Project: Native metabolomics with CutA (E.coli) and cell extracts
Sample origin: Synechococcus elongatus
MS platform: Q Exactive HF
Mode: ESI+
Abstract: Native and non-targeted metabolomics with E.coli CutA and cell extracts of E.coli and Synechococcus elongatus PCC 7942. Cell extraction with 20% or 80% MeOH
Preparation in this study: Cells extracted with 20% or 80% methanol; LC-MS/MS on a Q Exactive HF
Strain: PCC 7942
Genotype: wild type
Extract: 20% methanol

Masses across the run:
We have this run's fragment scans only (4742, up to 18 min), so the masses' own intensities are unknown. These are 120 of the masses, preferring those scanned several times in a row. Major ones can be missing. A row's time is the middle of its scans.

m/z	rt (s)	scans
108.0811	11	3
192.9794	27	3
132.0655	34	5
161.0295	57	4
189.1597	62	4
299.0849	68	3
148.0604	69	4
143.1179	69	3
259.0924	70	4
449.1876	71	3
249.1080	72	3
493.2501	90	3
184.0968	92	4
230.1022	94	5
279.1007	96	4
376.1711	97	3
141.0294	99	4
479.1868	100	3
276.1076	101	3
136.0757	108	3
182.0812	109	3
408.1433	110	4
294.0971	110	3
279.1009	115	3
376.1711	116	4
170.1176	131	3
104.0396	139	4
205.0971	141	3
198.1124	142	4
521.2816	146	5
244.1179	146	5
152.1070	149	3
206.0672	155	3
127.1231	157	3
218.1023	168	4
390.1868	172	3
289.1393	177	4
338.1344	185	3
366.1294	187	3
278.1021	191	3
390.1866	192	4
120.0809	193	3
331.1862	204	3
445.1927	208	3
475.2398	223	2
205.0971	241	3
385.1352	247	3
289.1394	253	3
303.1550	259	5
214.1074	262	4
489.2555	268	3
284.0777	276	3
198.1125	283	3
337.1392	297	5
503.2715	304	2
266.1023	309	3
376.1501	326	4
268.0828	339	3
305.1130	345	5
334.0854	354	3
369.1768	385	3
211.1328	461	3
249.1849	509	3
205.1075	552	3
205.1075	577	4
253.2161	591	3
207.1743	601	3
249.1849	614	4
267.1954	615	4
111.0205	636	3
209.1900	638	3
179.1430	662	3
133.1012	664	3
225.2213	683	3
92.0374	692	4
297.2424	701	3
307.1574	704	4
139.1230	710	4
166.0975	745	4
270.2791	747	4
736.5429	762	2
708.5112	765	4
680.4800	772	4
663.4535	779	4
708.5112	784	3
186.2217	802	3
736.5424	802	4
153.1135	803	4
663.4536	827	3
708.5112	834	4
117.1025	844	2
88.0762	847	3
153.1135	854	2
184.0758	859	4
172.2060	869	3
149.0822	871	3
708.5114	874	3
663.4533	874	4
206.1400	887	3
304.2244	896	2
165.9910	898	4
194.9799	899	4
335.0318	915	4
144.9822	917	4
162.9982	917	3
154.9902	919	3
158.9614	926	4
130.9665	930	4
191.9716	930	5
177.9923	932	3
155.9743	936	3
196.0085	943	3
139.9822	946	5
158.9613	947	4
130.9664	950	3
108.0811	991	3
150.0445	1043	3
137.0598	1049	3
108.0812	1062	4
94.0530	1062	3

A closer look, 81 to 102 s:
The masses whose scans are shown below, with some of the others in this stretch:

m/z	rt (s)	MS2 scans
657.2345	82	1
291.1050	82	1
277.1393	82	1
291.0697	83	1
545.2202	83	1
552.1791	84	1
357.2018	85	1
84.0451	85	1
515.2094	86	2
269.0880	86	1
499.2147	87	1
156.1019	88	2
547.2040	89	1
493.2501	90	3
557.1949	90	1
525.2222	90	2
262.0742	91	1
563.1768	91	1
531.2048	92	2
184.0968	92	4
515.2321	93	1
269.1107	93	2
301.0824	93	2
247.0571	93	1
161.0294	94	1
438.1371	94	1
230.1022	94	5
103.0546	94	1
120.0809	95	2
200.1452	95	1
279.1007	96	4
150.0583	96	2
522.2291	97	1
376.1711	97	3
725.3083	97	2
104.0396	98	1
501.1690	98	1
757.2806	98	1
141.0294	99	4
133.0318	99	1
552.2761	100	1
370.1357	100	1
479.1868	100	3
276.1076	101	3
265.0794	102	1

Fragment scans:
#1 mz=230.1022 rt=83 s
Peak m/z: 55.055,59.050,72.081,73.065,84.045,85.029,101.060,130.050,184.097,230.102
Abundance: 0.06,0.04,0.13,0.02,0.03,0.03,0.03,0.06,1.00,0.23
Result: The ion is C10H16NO5+. Likely class: Carboxylic acids and derivatives.

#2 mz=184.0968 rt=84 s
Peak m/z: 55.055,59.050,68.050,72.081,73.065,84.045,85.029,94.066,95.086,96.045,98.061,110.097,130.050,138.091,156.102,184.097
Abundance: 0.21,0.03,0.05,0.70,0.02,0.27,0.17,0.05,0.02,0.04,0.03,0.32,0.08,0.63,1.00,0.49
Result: The ion is C9H14NO3+. Likely class: Carboxylic acids and derivatives. Possibly formed in the source.

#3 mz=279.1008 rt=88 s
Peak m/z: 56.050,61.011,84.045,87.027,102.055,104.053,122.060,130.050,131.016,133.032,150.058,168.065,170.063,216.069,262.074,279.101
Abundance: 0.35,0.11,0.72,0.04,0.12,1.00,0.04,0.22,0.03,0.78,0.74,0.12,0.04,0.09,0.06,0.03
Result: Neutral formula C10H18N2O5S ([M+H]+); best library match gamma-Glutamylmethionine, SMILES CSCCC(N=C(O)CCC(N)C(=O)O)C(=O)O. Belongs to Carboxylic acids and derivatives.

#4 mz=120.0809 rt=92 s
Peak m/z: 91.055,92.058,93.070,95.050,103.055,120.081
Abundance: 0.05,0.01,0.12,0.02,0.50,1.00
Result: C8H11NO, seen as [M+H-H2O]+. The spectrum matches Phenylethanolamine, NCC(O)c1ccccc1 (MSI level 2). Compound class: Organonitrogen compounds.

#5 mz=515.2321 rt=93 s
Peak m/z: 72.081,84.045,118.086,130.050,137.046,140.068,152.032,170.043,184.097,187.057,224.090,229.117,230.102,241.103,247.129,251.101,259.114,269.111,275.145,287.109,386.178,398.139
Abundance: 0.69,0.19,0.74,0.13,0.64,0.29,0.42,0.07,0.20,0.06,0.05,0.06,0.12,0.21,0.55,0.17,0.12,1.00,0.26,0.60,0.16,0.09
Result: Best ion formula, uncertain: C20H36N4NaO10+. This ion alone may not settle the call.

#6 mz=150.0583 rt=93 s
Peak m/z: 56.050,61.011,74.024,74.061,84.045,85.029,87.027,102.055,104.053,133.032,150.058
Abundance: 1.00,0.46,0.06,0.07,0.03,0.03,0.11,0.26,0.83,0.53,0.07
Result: Level 2: Methionine | C5H11NO2S | [M+H]+ | CSCCC(N)C(=O)O. Class: Organic acids and derivatives / Carboxylic acids and derivatives.

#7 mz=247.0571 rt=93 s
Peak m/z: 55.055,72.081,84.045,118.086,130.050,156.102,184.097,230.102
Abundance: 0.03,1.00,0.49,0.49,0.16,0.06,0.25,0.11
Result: Small ions: 130.050 C5H8NO3+, 84.045 C4H6NO+. Ranked ion formulas (unconfirmed): C9H15N2O2S2+, score 0.29.

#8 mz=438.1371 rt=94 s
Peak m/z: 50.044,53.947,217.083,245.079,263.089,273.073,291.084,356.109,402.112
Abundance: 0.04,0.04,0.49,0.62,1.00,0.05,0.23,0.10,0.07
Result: Ranked ion formulas (unconfirmed): C18H25NNaO10+, score 0.72. If right, neutral C18H25NO10, [M+Na]+.

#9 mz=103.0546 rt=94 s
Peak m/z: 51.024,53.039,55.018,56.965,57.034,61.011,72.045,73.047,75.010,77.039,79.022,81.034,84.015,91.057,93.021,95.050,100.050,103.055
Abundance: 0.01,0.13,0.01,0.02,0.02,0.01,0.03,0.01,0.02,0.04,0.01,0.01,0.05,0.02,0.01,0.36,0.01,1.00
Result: Best ion formula, uncertain: C8H7+. The call may need more than this one scan.

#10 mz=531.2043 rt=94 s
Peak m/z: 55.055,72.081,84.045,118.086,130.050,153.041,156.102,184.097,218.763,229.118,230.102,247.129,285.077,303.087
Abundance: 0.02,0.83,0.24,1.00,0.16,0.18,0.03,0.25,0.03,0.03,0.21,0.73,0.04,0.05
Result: Small ions: 130.050 C5H8NO3+, 118.086 C5H12NO2+, 84.045 C4H6NO+.

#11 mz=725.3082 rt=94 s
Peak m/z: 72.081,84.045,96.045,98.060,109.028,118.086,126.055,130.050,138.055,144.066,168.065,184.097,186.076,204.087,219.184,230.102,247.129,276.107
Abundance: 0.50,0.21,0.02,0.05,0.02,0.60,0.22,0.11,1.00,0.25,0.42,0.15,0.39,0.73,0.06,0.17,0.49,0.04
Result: Best ion formula, uncertain: C29H49N4O17+.

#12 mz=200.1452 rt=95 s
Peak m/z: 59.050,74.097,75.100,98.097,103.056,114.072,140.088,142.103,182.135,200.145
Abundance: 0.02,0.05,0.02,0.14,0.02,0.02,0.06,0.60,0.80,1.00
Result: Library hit: Triisopropanolamine borate; C9H18BNO3; [M+H]+; CC1CN2CC(C)OB(O1)OC(C)C2.

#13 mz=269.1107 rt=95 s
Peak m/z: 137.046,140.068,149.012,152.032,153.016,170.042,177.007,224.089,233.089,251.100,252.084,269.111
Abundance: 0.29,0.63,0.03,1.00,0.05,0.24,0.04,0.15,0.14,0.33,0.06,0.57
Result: Ion C10H18N2NaO5+, likely [M+Na]+ of C10H18N2O5; structure open. Likely class: Carboxylic acids and derivatives.
Candidates for C10H18N2O5 [M+Na]+, with the chance of each: 0.09 gamma-glutamylvaline, CC(C)C(NC(=O)CCC(N)C(=O)O)C(=O)O | 0.07 CC(C)C(N)C(=O)OC(=O)CCC(N)C(=O)O | 0.84 none of these

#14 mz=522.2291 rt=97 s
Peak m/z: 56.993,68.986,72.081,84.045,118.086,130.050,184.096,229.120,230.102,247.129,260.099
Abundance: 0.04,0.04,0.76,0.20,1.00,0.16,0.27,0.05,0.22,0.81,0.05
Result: Best ion formula, uncertain: C21H36N3O12+.

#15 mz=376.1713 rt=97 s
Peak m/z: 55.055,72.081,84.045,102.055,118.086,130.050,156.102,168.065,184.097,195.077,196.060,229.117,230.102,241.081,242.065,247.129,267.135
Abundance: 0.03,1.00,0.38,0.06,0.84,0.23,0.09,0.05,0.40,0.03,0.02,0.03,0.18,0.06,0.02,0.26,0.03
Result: Ion C15H26N3O8+, likely [M+H]+ of C15H25N3O8; structure open. Likely class: Carboxylic acids and derivatives.
Candidates for C15H25N3O8 [M+H]+, with the chance of each: 0.19 CC(C)C(NC(=O)CCC(NC(=O)CCC(N)C(=O)O)C(=O)O)C(=O)O (in silico) | 0.81 none of these

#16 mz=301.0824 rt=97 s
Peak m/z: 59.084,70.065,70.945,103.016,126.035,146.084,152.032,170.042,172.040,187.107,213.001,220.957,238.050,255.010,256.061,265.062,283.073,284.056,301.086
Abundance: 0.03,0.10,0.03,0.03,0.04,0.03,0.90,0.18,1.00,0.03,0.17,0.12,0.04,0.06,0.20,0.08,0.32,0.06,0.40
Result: Appears at about the same time as scan 3, and together they fit one molecule, C10H18N2O5S, as [M+H]+ there and [M+Na]+ here. Neutral losses: H2O to 283.073, CH3NO to 256.061, C5H7NO3 to 172.040. [M+Na]+ of C10H18N2O5S; best candidate, uncertain: gamma-Glutamylmethionine, CSCCC(NC(=O)CCC(N)C(=O)O)C(=O)O. Likely class: Carboxylic acids and derivatives.
Candidates for C10H18N2O5S [M+Na]+, with the chance of each: 0.62 gamma-Glutamylmethionine, CSCCC(NC(=O)CCC(N)C(=O)O)C(=O)O | 0.38 none of these

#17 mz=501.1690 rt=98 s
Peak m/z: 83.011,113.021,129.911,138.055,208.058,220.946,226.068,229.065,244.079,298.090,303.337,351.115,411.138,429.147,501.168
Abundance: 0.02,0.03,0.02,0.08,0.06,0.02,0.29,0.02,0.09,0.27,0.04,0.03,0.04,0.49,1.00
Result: Neutral losses: C8H13NO5 to 298.090. The ion is C19H30N2NaO12+.

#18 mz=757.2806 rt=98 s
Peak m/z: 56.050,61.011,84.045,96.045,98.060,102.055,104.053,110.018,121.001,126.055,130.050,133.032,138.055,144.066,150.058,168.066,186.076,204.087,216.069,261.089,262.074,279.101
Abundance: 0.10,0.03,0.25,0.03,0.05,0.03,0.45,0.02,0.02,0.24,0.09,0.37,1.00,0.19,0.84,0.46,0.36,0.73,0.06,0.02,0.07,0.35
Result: Small ions: 168.066 C8H10NO3+, 144.066 C6H10NO3+, 138.055 C7H8NO2+, 126.055 C6H8NO2+, 84.045 C4H6NO+.

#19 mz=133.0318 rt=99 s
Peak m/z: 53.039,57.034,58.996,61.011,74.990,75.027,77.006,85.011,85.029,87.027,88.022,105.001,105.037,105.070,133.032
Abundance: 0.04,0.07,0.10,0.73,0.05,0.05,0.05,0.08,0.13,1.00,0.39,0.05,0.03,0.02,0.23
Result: Comes out with scan 6, and the two masses fit one molecule, C5H11NO2S, as [M+H]+ there and [M+H-NH3]+ here. The ion is then C5H9O2S+.
Candidates for C5H8O2S [M+H]+, with the chance of each: 0.42 3-methylsulfanyloxolan-2-one, CSC1CCOC1=O | 0.58 none of these

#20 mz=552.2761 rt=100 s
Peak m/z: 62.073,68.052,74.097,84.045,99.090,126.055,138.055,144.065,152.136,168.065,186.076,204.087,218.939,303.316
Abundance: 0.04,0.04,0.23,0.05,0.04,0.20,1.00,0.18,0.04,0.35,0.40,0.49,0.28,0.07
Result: Small ions: 144.065 C6H10NO3+, 138.055 C7H8NO2+, 126.055 C6H8NO2+, 84.045 C4H6NO+, 74.097 C4H12N+.

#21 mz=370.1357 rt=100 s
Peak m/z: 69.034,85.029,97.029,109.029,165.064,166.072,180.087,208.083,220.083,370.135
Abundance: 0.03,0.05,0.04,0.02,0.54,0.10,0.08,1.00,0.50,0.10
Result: Neutral losses: C6H10O5 to 208.083.

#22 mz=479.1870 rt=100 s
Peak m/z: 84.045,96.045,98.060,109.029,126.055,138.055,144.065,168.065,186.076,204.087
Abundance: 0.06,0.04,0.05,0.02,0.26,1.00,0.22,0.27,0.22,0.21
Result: Likely (NAG)(NAM)-None, CC(=O)NC1C(OC2C(CO)OC(O)C(NC(C)=O)C2OC(C)C(=O)O)OC(CO)C(O)C1O or a close isomer (C19H32N2O13, [M+H-H2O]+). Likely class: Organooxygen compounds.
Candidates, with the chance of each: 0.48 (NAG)(NAM)-None, CC(=O)NC1C(OC2C(CO)OC(O)C(NC(C)=O)C2OC(C)C(=O)O)OC(CO)C(O)C1O as [M+H-H2O]+ | 0.07 (NAG)(anNAM)-None, CC(=O)NC1C(OC2C3COC(O3)C(NC(C)=O)C2OC(C)C(=O)O)OC(CO)C(O)C1O as [M+H]+ | 0.07 beta-MurNAc-(1->4)-GlcpNAc, CC(=O)NC1C(O)OC(CO)C(OC2OC(CO)C(O)C(OC(C)C(=O)O)C2NC(C)=O)C1O as [M+H-H2O]+ | 0.03 CC(=O)NC1C(OC(=O)C(C)OC2C(O)C(CO)OC(O)C2NC(C)=O)OC(CO)C(O)C1O as [M+H-H2O]+ | 0.35 none of these

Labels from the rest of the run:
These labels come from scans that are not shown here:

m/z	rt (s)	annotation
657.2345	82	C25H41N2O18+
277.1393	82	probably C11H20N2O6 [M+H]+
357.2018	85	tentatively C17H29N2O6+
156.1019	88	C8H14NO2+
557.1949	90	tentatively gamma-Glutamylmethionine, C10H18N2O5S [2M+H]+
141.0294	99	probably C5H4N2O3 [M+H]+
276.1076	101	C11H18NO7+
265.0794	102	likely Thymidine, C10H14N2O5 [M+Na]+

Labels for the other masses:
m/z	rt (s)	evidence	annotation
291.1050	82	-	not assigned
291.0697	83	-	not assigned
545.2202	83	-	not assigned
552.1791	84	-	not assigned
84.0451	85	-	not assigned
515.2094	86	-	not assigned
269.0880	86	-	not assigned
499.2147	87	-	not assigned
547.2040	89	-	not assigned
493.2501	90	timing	probably [2M+H]+ of the molecule that gives 269.1107 (C10H18N2O5)
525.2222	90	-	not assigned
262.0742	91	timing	probably [M+H-NH3]+ of the molecule that gives 557.1949 (tentatively gamma-Glutamylmethionine)
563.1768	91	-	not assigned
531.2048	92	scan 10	not assigned
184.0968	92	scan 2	C9H14NO3+
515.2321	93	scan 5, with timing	probably [2M+Na]+ of the molecule that gives 269.1107 (C10H18N2O5)
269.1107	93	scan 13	probably C10H18N2O5 [M+Na]+
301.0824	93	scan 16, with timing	probably [M+Na]+ of the molecule that gives 279.1007 (putatively gamma-Glutamylmethionine)
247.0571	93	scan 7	not assigned
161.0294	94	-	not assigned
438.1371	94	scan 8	not assigned
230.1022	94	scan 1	C10H16NO5+
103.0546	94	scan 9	tentatively C8H7+
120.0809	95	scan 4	putatively Phenylethanolamine, C8H11NO [M+H-H2O]+
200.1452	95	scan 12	putatively Triisopropanolamine borate, C9H18BNO3 [M+H]+, usually a lab contaminant
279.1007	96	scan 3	putatively gamma-Glutamylmethionine, C10H18N2O5S [M+H]+
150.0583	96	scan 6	putatively Methionine, C5H11NO2S [M+H]+
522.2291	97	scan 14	tentatively C21H36N3O12+
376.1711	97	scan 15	probably C15H25N3O8 [M+H]+
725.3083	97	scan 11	tentatively C29H49N4O17+
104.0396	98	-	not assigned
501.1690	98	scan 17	C19H30N2NaO12+
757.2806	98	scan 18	not assigned
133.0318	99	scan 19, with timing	probably [M+H-NH3]+ of the molecule that gives 150.0583 (putatively Methionine)
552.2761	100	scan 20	not assigned
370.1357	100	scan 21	not assigned
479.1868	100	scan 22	likely (NAG)(NAM)-None or an isomer, C19H32N2O13 [M+H-H2O]+

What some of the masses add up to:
- At 90 s, 2 masses probably come from one molecule, tentatively gamma-Glutamylmethionine (C10H18N2O5S): 557.1949 [2M+H]+ and 262.0742 [M+H-NH3]+.
- At 93 s, 3 masses probably come from one molecule, C10H18N2O5: 269.1107 [M+Na]+, 493.2501 [2M+H]+ and 515.2321 [2M+Na]+.
- At 96 s, 2 masses probably come from one molecule, putatively gamma-Glutamylmethionine (C10H18N2O5S): 279.1007 [M+H]+ and 301.0824 [M+Na]+.
- At 96 s, 2 masses probably come from one molecule, putatively Methionine (C5H11NO2S): 150.0583 [M+H]+ and 133.0318 [M+H-NH3]+.